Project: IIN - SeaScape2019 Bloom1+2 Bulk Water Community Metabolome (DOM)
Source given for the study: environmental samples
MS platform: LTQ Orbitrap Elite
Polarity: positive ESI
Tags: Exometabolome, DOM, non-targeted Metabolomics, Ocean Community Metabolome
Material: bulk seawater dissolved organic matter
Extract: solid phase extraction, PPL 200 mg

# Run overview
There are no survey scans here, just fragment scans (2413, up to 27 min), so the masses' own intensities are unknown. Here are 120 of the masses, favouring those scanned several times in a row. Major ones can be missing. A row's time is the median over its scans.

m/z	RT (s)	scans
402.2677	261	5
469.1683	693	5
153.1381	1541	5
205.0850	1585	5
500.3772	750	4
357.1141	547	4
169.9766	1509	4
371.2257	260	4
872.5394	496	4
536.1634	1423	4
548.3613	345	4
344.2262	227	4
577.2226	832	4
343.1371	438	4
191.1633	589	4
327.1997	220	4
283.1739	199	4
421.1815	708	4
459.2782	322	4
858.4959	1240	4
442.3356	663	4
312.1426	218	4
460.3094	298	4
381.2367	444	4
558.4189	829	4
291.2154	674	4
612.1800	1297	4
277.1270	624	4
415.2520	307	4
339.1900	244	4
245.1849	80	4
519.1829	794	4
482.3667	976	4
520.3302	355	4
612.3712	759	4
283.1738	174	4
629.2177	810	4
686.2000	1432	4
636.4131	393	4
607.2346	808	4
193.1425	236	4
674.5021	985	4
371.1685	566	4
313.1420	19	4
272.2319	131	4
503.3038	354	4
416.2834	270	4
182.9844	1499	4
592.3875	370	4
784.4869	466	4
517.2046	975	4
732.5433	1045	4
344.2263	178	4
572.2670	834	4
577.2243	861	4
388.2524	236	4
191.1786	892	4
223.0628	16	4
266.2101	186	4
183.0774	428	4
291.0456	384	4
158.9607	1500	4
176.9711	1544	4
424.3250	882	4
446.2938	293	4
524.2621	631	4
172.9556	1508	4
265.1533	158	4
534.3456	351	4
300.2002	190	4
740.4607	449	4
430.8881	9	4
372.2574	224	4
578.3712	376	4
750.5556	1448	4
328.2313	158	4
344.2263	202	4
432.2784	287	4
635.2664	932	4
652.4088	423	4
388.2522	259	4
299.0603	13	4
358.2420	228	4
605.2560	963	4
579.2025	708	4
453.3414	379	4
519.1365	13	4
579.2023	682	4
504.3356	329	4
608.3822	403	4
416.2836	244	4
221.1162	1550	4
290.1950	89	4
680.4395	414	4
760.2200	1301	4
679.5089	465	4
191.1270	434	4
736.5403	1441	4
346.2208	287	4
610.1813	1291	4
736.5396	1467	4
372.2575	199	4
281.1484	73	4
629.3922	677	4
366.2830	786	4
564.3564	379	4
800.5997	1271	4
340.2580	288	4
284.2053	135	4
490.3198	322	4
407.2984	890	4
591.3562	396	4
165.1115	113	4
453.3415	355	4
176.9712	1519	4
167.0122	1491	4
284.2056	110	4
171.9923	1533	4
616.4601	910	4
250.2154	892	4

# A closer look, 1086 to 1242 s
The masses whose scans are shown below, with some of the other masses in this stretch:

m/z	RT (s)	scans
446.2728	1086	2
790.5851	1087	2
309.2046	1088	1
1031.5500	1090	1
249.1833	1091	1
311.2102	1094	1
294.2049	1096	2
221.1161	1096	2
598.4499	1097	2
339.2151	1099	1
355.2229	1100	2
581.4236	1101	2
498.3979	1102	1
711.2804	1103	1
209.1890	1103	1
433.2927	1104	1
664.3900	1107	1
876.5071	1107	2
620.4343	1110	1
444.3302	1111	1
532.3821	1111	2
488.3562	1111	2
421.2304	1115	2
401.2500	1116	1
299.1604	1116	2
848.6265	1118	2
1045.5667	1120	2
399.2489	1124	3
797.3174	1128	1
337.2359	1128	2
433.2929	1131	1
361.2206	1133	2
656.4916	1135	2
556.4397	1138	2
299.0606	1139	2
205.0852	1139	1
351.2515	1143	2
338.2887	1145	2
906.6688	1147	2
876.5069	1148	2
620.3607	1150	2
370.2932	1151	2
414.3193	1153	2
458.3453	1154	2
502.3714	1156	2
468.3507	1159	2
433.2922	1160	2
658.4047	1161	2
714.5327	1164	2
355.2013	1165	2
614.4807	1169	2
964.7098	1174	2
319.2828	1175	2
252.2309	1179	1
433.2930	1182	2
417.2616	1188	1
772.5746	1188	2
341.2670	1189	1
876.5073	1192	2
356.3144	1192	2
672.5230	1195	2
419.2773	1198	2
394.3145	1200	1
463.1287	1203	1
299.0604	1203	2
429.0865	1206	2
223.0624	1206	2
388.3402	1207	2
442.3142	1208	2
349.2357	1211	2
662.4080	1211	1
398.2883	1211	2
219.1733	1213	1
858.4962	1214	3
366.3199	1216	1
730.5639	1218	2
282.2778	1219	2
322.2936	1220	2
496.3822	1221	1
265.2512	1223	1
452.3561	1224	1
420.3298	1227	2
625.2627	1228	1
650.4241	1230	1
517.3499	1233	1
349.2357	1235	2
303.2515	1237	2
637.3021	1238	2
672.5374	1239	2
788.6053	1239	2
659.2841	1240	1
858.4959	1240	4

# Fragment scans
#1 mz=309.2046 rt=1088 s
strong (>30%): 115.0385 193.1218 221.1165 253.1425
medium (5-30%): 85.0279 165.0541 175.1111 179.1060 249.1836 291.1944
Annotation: Ion formula C18H29O4+; adduct and structure open. Confidence 1.00.
Assigned peaks: m/z 291.1944 C18H27O3+ loss of H2O; m/z 253.1425 C14H21O4+ loss of C4H8; m/z 249.1836 C16H25O2+ loss of C2H4O2; m/z 221.1165 C13H17O3+ loss of C5H12O; m/z 193.1218 C12H17O2+; m/z 179.1060 C11H15O2+; m/z 175.1111 C12H15O+; m/z 165.0541 C9H9O3+; m/z 115.0385 C5H7O3+; m/z 85.0279 C4H5O2+

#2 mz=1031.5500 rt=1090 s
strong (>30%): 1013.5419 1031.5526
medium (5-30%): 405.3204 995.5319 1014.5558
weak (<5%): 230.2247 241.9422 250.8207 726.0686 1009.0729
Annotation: Losses from the precursor: H2O to 1013.5419, 2 H2O to 995.5319.

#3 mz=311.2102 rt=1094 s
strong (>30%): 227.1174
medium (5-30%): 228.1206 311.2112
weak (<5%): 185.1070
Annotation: Ion formula C20H27N2O+; adduct and structure open. Confidence 1.00. Likely class: Organonitrogen compounds.
Assigned peaks: m/z 311.2112 C20H27N2O+ (precursor); m/z 227.1174 C14H15N2O+ loss of C6H12

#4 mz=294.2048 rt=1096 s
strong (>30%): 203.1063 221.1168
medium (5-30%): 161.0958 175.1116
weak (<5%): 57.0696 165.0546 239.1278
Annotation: Ion formula C17H28NO3+; adduct and structure open. Confidence 1.00. Likely class: Benzene and substituted derivatives.
Assigned peaks: m/z 221.1168 C13H17O3+ loss of C4H11N; m/z 175.1116 C12H15O+; m/z 165.0546 C9H9O3+; m/z 161.0958 C11H13O+

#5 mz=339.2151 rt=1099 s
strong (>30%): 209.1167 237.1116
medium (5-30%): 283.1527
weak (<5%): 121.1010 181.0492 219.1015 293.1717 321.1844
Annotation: C19H31O5+; most likely C19H30O5 as [M+H]+. No structure assigned. Confidence 0.94. Likely class: Carboxylic acids and derivatives.
Assigned peaks: m/z 283.1527 C15H23O5+ loss of C4H8; m/z 237.1116 C13H17O4+; m/z 209.1167 C12H17O3+

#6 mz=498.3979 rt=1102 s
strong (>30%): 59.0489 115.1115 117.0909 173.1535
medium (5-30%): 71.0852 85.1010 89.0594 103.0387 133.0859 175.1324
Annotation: C25H56NO8+; most likely C25H52O8 as [M+NH4]+. No structure assigned. Confidence 0.96. Likely class: Organooxygen compounds.
Candidates for C25H52O8 [M+NH4]+, with the chance of each: 0.36 CCCCOCC(C)OCC(C)OCC(C)OCC(C)OCC(C)OCC(C)OCC(C)O; 0.07 CCCCOC(C)COC(C)COC(C)COC(C)COC(C)COC(C)COC(C)CO; 0.05 CCC(C)OCC(C)OCC(C)OCC(C)OCC(C)OCC(C)OCC(C)OCC(C)O; 0.04 CC(C)COC(C)COC(C)COC(C)COC(C)COC(C)COC(C)COC(C)CO; 0.48 not listed
Assigned peaks: m/z 175.1324 C9H19O3+; m/z 173.1535 C10H21O2+; m/z 133.0859 C6H13O3+; m/z 117.0909 C6H13O2+; m/z 115.1115 C7H15O+; m/z 103.0387 C4H7O3+; m/z 89.0594 C4H9O2+; m/z 85.1010 C6H13+; m/z 71.0852 C5H11+; m/z 59.0489 C3H7O+

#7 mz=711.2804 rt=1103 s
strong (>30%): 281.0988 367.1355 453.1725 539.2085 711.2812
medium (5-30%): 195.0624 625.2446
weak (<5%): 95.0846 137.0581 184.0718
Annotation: Ion formula C32H48NaO16+; adduct and structure open. Confidence 0.99.
Assigned peaks: m/z 711.2812 C32H48NaO16+ (precursor); m/z 625.2446 C28H42NaO14+ loss of C4H6O2; m/z 539.2085 C24H36NaO12+; m/z 453.1725 C20H30NaO10+; m/z 367.1355 C16H24NaO8+; m/z 281.0988 C12H18NaO6+; m/z 195.0624 C8H12NaO4+

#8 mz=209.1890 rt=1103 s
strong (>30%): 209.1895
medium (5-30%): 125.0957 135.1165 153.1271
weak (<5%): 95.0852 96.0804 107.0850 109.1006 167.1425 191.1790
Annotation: Ion formula C14H25O+; adduct and structure open. Confidence 1.00. Likely class: Organooxygen compounds.
Candidates for C14H26O2 [M+H-H2O]+, with the chance of each: 0.20 2,4,7,9-Tetramethyl-5-decyne-4,7-diol, CC(C)CC(C)(O)C#CC(C)(O)CC(C)C; 0.80 not listed
Assigned peaks: m/z 209.1895 C14H25O+ (precursor); m/z 191.1790 C14H23+ loss of H2O; m/z 167.1425 C11H19O+ loss of C3H6; m/z 153.1271 C10H17O+ loss of C4H8; m/z 135.1165 C10H15+ loss of C4H10O; m/z 125.0957 C8H13O+ loss of C6H12; m/z 109.1006 C8H13+; m/z 107.0850 C8H11+; m/z 95.0852 C7H11+

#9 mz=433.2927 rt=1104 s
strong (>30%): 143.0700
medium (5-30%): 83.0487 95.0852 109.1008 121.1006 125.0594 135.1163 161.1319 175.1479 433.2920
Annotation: Ion formula C26H41O5+; adduct and structure open. Confidence 1.00.
Assigned peaks: m/z 433.2920 C26H41O5+ (precursor); m/z 175.1479 C13H19+; m/z 161.1319 C12H17+; m/z 143.0700 C7H11O3+; m/z 135.1163 C10H15+; m/z 125.0594 C7H9O2+; m/z 121.1006 C9H13+; m/z 109.1008 C8H13+; m/z 95.0852 C7H11+; m/z 83.0487 C5H7O+

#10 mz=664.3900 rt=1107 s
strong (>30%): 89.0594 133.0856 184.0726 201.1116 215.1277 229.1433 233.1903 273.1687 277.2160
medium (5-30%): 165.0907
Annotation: Low-mass fragments fit 165.0907 C10H13O2+, 133.0856 C6H13O3+, 89.0594 C4H9O2+. Often a marker: 133.0856 (polyethylene glycol unit), 89.0594 (polyethylene glycol unit); isomers are possible.

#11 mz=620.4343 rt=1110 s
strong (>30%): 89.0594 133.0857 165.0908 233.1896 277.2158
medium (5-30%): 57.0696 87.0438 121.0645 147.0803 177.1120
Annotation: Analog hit: Nonoxynol-9 | CCCCCCCCCc1ccc(OCCOCCOCCOCCOCCOCCOCCOCCOCCO)cc1 | [M+NH4]+ | delta -14.0157 | -CH2. Likely C32H58O10, observed as [M+NH4]+. Likely change: one CH2 fewer (demethylated form or lower homolog). Treat the relationship as a lead only.
Assigned peaks: m/z 277.2158 C18H29O2+; m/z 233.1896 C16H25O+; m/z 177.1120 C8H17O4+; m/z 165.0908 C10H13O2+; m/z 147.0803 C10H11O+; m/z 133.0857 C6H13O3+; m/z 121.0645 C8H9O+; m/z 89.0594 C4H9O2+; m/z 87.0438 C4H7O2+; m/z 57.0696 C4H9+

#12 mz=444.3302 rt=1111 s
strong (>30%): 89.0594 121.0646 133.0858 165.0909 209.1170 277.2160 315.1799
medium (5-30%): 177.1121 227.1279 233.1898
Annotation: Ion formula C24H46NO6+; adduct and structure open. Confidence 1.00. Likely class: Benzene and substituted derivatives.
Assigned peaks: m/z 315.1799 C16H27O6+; m/z 233.1898 C16H25O+; m/z 227.1279 C12H19O4+; m/z 209.1170 C12H17O3+; m/z 165.0909 C10H13O2+; m/z 121.0646 C8H9O+

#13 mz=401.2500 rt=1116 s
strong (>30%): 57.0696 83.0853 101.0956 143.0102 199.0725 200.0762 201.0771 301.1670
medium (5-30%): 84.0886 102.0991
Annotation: Low-mass fragments fit 101.0956 C6H13O+, 83.0853 C6H11+, 57.0696 C4H9+.

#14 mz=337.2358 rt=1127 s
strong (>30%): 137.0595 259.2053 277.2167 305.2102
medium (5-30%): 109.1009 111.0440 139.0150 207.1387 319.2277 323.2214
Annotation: Losses from the precursor: CH4O to 305.2102, C2H4O2 to 277.2167. Low-mass fragments fit 137.0595 C8H9O2+, 111.0440 C6H7O2+, 109.1009 C8H13+.

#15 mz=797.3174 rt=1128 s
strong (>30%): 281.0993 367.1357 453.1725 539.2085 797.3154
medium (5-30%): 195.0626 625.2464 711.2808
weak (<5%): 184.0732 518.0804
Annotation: C36H54NaO18+; most likely C36H54O18 as [M+Na]+. No structure assigned. Confidence 0.89.
Candidates for C36H54O18 [M+Na]+, with the chance of each: 0.18 CC1CC(=O)OC(C)CC(=O)OC(C)CC(=O)OC(C)CC(=O)OC(C)CC(=O)OC(C)CC(=O)OC(C)CC(=O)OC(C)CC(=O)OC(C)CC(=O)O1 (in silico); 0.82 not listed
Assigned peaks: m/z 797.3154 C36H54NaO18+ (precursor); m/z 711.2808 C32H48NaO16+ loss of C4H6O2; m/z 539.2085 C24H36NaO12+; m/z 453.1725 C20H30NaO10+; m/z 367.1357 C16H24NaO8+; m/z 281.0993 C12H18NaO6+; m/z 195.0626 C8H12NaO4+

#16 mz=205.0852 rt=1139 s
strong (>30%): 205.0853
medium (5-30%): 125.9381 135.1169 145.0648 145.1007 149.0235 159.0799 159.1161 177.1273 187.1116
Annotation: Best ion formula, uncertain: C12H13O3+.

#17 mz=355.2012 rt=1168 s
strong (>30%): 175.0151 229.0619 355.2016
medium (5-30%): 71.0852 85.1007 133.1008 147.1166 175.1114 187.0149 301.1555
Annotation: C19H32O4P+; most likely C19H31O4P as [M+H]+. No structure assigned. Confidence 0.90.
Assigned peaks: m/z 355.2016 C19H32O4P+ (precursor); m/z 301.1555 C15H26O4P+ loss of C4H6; m/z 229.0619 C10H14O4P+; m/z 187.0149 C7H8O4P+; m/z 175.1114 C12H15O+; m/z 175.0151 C6H8O4P+; m/z 147.1166 C11H15+; m/z 133.1008 C10H13+; m/z 85.1007 C6H13+; m/z 71.0852 C5H11+

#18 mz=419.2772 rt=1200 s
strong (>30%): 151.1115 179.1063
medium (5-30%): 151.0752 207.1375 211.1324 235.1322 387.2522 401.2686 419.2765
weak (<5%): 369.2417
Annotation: Ion formula C25H39O5+; adduct and structure open. Confidence 0.99.
Assigned peaks: m/z 419.2765 C25H39O5+ (precursor); m/z 401.2686 C25H37O4+ loss of H2O; m/z 387.2522 C24H35O4+ loss of CH4O; m/z 369.2417 C24H33O3+; m/z 235.1322 C14H19O3+; m/z 211.1324 C12H19O3+; m/z 207.1375 C13H19O2+; m/z 179.1063 C11H15O2+; m/z 151.1115 C10H15O+; m/z 151.0752 C9H11O2+

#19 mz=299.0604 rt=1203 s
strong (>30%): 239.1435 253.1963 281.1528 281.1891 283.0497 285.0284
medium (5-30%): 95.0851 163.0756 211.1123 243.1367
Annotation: Low-mass fragments fit 95.0851 C7H11+.

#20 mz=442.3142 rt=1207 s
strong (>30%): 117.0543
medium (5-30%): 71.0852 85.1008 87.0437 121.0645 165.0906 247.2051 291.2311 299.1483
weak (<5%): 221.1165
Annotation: Ion formula C24H44NO6+; adduct and structure open. Confidence 1.00.
Assigned peaks: m/z 299.1483 C15H23O6+; m/z 291.2311 C19H31O2+; m/z 247.2051 C17H27O+; m/z 221.1165 C13H17O3+; m/z 165.0906 C10H13O2+; m/z 121.0645 C8H9O+; m/z 117.0543 C5H9O3+; m/z 87.0437 C4H7O2+; m/z 85.1008 C6H13+; m/z 71.0852 C5H11+

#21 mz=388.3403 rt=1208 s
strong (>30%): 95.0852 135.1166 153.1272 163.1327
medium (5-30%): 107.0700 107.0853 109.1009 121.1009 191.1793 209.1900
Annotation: Ion formula C22H46NO4+; adduct and structure open. Confidence 0.99.
Assigned peaks: m/z 209.1900 C14H25O+; m/z 191.1793 C14H23+; m/z 163.1327 C8H19O3+; m/z 153.1272 C10H17O+; m/z 135.1166 C10H15+; m/z 121.1009 C9H13+; m/z 109.1009 C8H13+; m/z 107.0853 C8H11+; m/z 107.0700 C4H11O3+; m/z 95.0852 C7H11+

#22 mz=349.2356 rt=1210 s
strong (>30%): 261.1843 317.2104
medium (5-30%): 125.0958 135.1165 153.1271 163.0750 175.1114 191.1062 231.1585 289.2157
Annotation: C21H33O4+; most likely C21H32O4 as [M+H]+. No structure assigned. Confidence 0.89.
Assigned peaks: m/z 317.2104 C20H29O3+ loss of CH4O; m/z 289.2157 C19H29O2+ loss of C2H4O2; m/z 261.1843 C17H25O2+ loss of C4H8O2; m/z 231.1585 C12H23O4+; m/z 191.1062 C12H15O2+; m/z 175.1114 C12H15O+; m/z 163.0750 C10H11O2+; m/z 153.1271 C10H17O+; m/z 135.1165 C10H15+; m/z 125.0958 C8H13O+

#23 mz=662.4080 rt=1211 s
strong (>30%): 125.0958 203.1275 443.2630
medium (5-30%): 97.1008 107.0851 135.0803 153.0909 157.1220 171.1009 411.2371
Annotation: C33H60NO12+; most likely C33H56O12 as [M+NH4]+. No structure assigned. Confidence 0.98.
Candidates for C33H56O12 [M+NH4]+, with the chance of each: 0.17 COC(=O)CCCCCCCC(=O)OCC(COC(=O)CCCCCCCC(=O)OC)OC(=O)CCCCCCCC(=O)OC (in silico); 0.83 not listed
Assigned peaks: m/z 443.2630 C23H39O8+; m/z 411.2371 C22H35O7+; m/z 203.1275 C10H19O4+; m/z 171.1009 C9H15O3+; m/z 157.1220 C9H17O2+; m/z 153.0909 C9H13O2+; m/z 135.0803 C9H11O+; m/z 125.0958 C8H13O+; m/z 107.0851 C8H11+; m/z 97.1008 C7H13+

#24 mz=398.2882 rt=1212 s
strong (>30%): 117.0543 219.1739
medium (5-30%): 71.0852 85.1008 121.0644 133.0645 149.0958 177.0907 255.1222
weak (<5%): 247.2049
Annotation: Ion formula C22H40NO5+; adduct and structure open. Confidence 1.00.
Assigned peaks: m/z 255.1222 C13H19O5+; m/z 247.2049 C17H27O+; m/z 219.1739 C15H23O+; m/z 177.0907 C11H13O2+; m/z 149.0958 C10H13O+; m/z 133.0645 C9H9O+; m/z 121.0644 C8H9O+; m/z 117.0543 C5H9O3+; m/z 85.1008 C6H13+; m/z 71.0852 C5H11+

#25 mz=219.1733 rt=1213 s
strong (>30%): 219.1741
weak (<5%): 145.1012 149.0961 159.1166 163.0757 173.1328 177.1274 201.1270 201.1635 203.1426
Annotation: Ion formula C15H23O+; adduct and structure open. Confidence 1.00.
Assigned peaks: m/z 219.1741 C15H23O+ (precursor); m/z 203.1426 C14H19O+ loss of CH4; m/z 201.1635 C15H21+ loss of H2O; m/z 177.1274 C12H17O+ loss of C3H6; m/z 173.1328 C13H17+ loss of C2H6O; m/z 159.1166 C12H15+ loss of C3H8O; m/z 149.0961 C10H13O+ loss of C5H10; m/z 145.1012 C11H13+ loss of C4H10O

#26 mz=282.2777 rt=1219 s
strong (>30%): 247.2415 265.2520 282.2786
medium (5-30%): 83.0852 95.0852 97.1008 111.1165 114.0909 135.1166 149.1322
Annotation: A weak lead: FA 18:1 amide, C18H35NO, [M+H]+. Confidence 0.53.
Assigned peaks: m/z 282.2786 C18H36NO+ (precursor); m/z 265.2520 C18H33O+ loss of NH3; m/z 247.2415 C18H31+ loss of H2O + NH3; m/z 149.1322 C11H17+; m/z 135.1166 C10H15+; m/z 114.0909 C6H12NO+; m/z 111.1165 C8H15+; m/z 97.1008 C7H13+; m/z 95.0852 C7H11+; m/z 83.0852 C6H11+

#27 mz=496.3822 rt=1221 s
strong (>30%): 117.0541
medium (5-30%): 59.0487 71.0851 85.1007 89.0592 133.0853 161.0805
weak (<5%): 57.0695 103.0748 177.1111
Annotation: Likely CCCCCCCCCCCCOCCOCCOCCOCCOCCOCC(=O)OC or a close isomer (C25H50O8, [M+NH4]+). Confidence 0.72.
Assigned peaks: m/z 161.0805 C7H13O4+; m/z 133.0853 C6H13O3+; m/z 117.0541 C5H9O3+; m/z 89.0592 C4H9O2+; m/z 85.1007 C6H13+; m/z 71.0851 C5H11+; m/z 59.0487 C3H7O+; m/z 57.0695 C4H9+

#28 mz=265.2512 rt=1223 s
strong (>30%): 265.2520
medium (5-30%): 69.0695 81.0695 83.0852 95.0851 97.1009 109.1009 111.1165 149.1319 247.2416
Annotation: Appears at about the same time as scan 26, and the two masses fit one molecule, C18H35NO, as [M+H]+ there and [M+H-NH3]+ here. So this ion is probably C18H33O+.
Assigned peaks: m/z 265.2520 C18H33O+ (precursor); m/z 247.2416 C18H31+ loss of H2O; m/z 149.1319 C11H17+; m/z 111.1165 C8H15+; m/z 109.1009 C8H13+; m/z 97.1009 C7H13+; m/z 95.0851 C7H11+; m/z 83.0852 C6H11+; m/z 81.0695 C6H9+; m/z 69.0695 C5H9+

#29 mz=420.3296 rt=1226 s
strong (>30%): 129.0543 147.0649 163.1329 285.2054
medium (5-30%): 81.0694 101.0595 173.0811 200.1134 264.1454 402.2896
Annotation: C22H46NO6+; most likely C22H42O6 as [M+NH4]+. No structure assigned. Confidence 0.94.
Assigned peaks: m/z 173.0811 C8H13O4+; m/z 163.1329 C8H19O3+; m/z 147.0649 C6H11O4+; m/z 129.0543 C6H9O3+; m/z 101.0595 C5H9O2+; m/z 81.0694 C6H9+

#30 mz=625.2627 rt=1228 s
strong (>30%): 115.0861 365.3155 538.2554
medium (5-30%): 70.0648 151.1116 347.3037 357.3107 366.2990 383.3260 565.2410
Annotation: Best ion formula, uncertain: C35H37N4O7+. A better scan would help confirm this. Confidence 0.79.
Assigned peaks: m/z 151.1116 C10H15O+; m/z 115.0861 C5H11N2O+; m/z 70.0648 C4H8N+

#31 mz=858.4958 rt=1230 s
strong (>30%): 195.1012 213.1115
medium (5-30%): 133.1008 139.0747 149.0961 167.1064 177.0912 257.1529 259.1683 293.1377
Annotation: Ion formula C47H72NO13+; adduct and structure open. Confidence 0.97.
Assigned peaks: m/z 293.1377 C16H21O5+; m/z 259.1683 C17H23O2+; m/z 257.1529 C17H21O2+; m/z 213.1115 C11H17O4+; m/z 195.1012 C11H15O3+; m/z 177.0912 C11H13O2+; m/z 167.1064 C10H15O2+; m/z 149.0961 C10H13O+; m/z 139.0747 C8H11O2+; m/z 133.1008 C10H13+

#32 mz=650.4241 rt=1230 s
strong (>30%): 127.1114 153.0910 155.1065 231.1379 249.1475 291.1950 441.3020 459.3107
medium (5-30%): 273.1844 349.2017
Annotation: Ion formula C36H60NO9+; adduct and structure open. Confidence 0.96.
Assigned peaks: m/z 459.3107 C28H43O5+; m/z 349.2017 C23H27NO2+•; m/z 291.1950 C18H27O3+; m/z 273.1844 C18H25O2+; m/z 249.1475 C15H21O3+; m/z 231.1379 C15H19O2+; m/z 155.1065 C9H15O2+; m/z 153.0910 C9H13O2+; m/z 127.1114 C8H15O+

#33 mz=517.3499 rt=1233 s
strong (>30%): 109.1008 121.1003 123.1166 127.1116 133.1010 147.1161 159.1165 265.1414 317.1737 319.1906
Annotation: Ion formula C31H49O6+; adduct and structure open. Confidence 1.00.
Assigned peaks: m/z 319.1906 C19H27O4+; m/z 317.1737 C19H25O4+; m/z 159.1165 C12H15+; m/z 147.1161 C11H15+; m/z 133.1010 C10H13+; m/z 127.1116 C8H15O+; m/z 123.1166 C9H15+; m/z 121.1003 C9H13+; m/z 109.1008 C8H13+

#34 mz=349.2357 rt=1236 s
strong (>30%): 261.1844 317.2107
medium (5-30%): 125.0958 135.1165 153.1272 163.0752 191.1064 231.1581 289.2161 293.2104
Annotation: C21H33O4+; most likely C21H32O4 as [M+H]+. No structure assigned. Confidence 0.89.
Assigned peaks: m/z 317.2107 C20H29O3+ loss of CH4O; m/z 293.2104 C18H29O3+ loss of C3H4O; m/z 289.2161 C19H29O2+ loss of C2H4O2; m/z 261.1844 C17H25O2+ loss of C4H8O2; m/z 231.1581 C12H23O4+; m/z 191.1064 C12H15O2+; m/z 163.0752 C10H11O2+; m/z 153.1272 C10H17O+; m/z 135.1165 C10H15+; m/z 125.0958 C8H13O+

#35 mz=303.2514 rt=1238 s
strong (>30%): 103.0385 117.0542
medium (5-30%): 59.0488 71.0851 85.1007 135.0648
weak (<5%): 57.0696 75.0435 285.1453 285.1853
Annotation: C17H35O4+; most likely C17H34O4 as [M+H]+. No structure assigned. Confidence 0.96.
Assigned peaks: m/z 135.0648 C5H11O4+; m/z 117.0542 C5H9O3+; m/z 103.0385 C4H7O3+; m/z 85.1007 C6H13+; m/z 71.0851 C5H11+; m/z 59.0488 C3H7O+

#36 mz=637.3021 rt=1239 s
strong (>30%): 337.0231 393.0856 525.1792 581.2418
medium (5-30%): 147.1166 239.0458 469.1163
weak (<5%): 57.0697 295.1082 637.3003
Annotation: [M+H]+ of C33H50O8P2; best candidate, uncertain: CC(C)(C)c1ccc(OP2(=O)OCC3(CO2)COP(=O)(Oc2ccc(C(C)(C)C)cc2C(C)(C)C)OC3)c(C(C)(C)C)c1. Confidence 0.65.
Candidates for C33H50O8P2 [M+H]+, with the chance of each: 0.65 CC(C)(C)c1ccc(OP2(=O)OCC3(CO2)COP(=O)(Oc2ccc(C(C)(C)C)cc2C(C)(C)C)OC3)c(C(C)(C)C)c1; 0.35 not listed
Assigned peaks: m/z 637.3003 C33H51O8P2+ (precursor); m/z 581.2418 C29H43O8P2+ loss of C4H8; m/z 525.1792 C25H35O8P2+; m/z 469.1163 C21H27O8P2+; m/z 393.0856 C15H23O8P2+; m/z 337.0231 C11H15O8P2+; m/z 295.1082 C15H20O4P+; m/z 239.0458 C11H12O4P+; m/z 147.1166 C11H15+

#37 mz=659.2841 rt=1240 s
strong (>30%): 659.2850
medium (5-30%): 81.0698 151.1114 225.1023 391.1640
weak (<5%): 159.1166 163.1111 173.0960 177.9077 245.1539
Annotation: Elutes with scan 36, and the two masses fit one molecule, C33H50O8P2, as [M+H]+ there and [M+Na]+ here. [M+Na]+ of C33H50O8P2; best candidate, uncertain: CC(C)(C)c1ccc(OP2(=O)OCC3(CO2)COP(=O)(Oc2ccc(C(C)(C)C)cc2C(C)(C)C)OC3)c(C(C)(C)C)c1. Another ion of the same compound would help confirm this. Confidence 0.60.
Assigned peaks: m/z 659.2850 C33H50NaO8P2+ (precursor); m/z 245.1539 C16H21O2+; m/z 173.0960 C12H13O+; m/z 163.1111 C11H15O+; m/z 159.1166 C12H15+; m/z 151.1114 C10H15O+; m/z 81.0698 C6H9+

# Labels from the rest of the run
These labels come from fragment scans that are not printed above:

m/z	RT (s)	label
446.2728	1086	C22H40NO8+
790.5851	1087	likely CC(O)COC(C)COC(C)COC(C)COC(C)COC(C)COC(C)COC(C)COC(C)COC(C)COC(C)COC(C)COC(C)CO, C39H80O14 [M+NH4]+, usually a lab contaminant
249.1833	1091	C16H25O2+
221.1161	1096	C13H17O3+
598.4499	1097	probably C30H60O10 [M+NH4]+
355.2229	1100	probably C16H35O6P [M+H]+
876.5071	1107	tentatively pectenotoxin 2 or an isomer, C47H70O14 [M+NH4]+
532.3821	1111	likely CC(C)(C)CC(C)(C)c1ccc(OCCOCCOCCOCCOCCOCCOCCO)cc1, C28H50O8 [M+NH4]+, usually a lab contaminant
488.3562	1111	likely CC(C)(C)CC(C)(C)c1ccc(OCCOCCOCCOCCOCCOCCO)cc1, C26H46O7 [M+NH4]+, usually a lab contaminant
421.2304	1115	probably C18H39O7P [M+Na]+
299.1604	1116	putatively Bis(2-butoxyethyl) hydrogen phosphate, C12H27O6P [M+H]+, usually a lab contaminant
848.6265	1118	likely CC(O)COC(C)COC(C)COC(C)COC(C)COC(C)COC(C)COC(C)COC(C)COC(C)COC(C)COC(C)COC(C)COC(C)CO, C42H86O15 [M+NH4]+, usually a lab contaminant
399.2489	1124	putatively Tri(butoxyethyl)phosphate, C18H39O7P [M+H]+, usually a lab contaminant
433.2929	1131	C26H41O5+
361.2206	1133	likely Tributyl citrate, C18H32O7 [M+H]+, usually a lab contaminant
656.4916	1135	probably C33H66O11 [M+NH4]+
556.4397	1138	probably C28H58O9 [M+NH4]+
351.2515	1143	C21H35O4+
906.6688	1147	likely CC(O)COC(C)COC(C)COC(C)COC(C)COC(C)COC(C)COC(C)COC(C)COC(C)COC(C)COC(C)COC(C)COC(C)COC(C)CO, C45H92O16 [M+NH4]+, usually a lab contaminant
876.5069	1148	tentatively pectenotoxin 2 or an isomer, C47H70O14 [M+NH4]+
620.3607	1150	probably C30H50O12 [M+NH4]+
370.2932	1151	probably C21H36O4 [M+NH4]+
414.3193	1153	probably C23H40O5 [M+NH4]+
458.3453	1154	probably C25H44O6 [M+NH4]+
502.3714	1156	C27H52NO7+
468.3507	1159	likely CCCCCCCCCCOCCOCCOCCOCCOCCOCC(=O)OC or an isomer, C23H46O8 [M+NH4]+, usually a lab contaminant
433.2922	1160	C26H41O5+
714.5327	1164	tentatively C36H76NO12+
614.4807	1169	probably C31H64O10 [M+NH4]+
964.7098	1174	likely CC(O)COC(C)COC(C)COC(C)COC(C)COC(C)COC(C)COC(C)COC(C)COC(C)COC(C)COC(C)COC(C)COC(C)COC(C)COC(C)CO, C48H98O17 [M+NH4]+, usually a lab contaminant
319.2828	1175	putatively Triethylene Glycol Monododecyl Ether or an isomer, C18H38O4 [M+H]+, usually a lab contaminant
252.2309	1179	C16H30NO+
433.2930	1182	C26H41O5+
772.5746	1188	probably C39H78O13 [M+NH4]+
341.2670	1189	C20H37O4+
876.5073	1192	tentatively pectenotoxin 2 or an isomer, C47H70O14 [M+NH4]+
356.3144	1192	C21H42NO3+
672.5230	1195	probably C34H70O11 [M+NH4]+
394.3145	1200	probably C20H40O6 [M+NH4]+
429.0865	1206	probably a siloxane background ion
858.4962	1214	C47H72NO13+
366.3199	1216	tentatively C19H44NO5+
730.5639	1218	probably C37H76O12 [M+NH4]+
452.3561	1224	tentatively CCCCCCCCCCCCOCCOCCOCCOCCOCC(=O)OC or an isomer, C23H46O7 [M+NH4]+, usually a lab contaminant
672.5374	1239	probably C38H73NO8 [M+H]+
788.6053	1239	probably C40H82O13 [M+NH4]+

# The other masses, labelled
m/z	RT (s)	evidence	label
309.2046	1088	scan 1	C18H29O4+
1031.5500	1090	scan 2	unknown
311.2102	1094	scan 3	C20H27N2O+
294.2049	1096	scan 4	C17H28NO3+
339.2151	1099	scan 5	probably C19H30O5 [M+H]+
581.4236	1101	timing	probably [M+H]+ of the molecule that gives 598.4499 (C30H60O10)
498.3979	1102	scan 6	probably C25H52O8 [M+NH4]+
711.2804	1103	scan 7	C32H48NaO16+
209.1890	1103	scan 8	C14H25O+
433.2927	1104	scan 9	C26H41O5+
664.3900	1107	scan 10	unknown
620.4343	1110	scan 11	probably C32H58O10 [M+NH4]+, in a PEG-type series, so probably a contaminant
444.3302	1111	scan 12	C24H46NO6+, in a PEG-type series, so probably a contaminant
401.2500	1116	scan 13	unknown
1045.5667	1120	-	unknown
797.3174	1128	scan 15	probably C36H54O18 [M+Na]+
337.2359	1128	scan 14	unknown
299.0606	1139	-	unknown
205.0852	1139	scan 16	tentatively C12H13O3+
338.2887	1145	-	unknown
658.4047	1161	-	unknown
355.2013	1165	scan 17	probably C19H31O4P [M+H]+
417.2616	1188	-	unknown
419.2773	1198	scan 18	C25H39O5+
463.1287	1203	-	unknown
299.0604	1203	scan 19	unknown
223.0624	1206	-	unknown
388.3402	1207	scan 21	C22H46NO4+
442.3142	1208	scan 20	C24H44NO6+
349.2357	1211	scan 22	probably C21H32O4 [M+H]+
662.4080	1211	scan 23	probably C33H56O12 [M+NH4]+
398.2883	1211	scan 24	C22H40NO5+
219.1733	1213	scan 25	C15H23O+
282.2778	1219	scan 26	tentatively FA 18:1 amide, C18H35NO [M+H]+, usually a lab contaminant
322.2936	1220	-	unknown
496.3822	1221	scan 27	likely CCCCCCCCCCCCOCCOCCOCCOCCOCCOCC(=O)OC or an isomer, C25H50O8 [M+NH4]+, usually a lab contaminant
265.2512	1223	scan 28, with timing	probably [M+H-NH3]+ of the molecule that gives 282.2778 (tentatively FA 18:1 amide), usually a lab contaminant
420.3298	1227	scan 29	probably C22H42O6 [M+NH4]+
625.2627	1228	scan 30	tentatively C35H37N4O7+
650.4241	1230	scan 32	C36H60NO9+
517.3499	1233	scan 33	C31H49O6+
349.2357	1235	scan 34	probably C21H32O4 [M+H]+
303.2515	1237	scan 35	probably C17H34O4 [M+H]+
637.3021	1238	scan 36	tentatively CC(C)(C)c1ccc(OP2(=O)OCC3(CO2)COP(=O)(Oc2ccc(C(C)(C)C)cc2C(C)(C)C)OC3)c(C(C)(C)C)c1, C33H50O8P2 [M+H]+, usually a lab contaminant
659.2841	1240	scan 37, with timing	probably [M+Na]+ of the molecule that gives 637.3021 (C33H50O8P2), usually a lab contaminant
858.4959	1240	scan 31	C47H72NO13+

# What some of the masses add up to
- At 1097 s, 2 masses probably come from one molecule, C30H60O10: 598.4499 [M+NH4]+ and 581.4236 [M+H]+.
- At 1219 s, 2 masses probably come from one molecule, tentatively FA 18:1 amide (C18H35NO), usually a lab contaminant: 282.2778 [M+H]+ and 265.2512 [M+H-NH3]+.
- At 1238 s, 2 masses probably come from one molecule, tentatively CC(C)(C)c1ccc(OP2(=O)OCC3(CO2)COP(=O)(Oc2ccc(C(C)(C)C)cc2C(C)(C)C)OC3)c(C(C)(C)C)c1 (C33H50O8P2), usually a lab contaminant: 637.3021 [M+H]+ and 659.2841 [M+Na]+.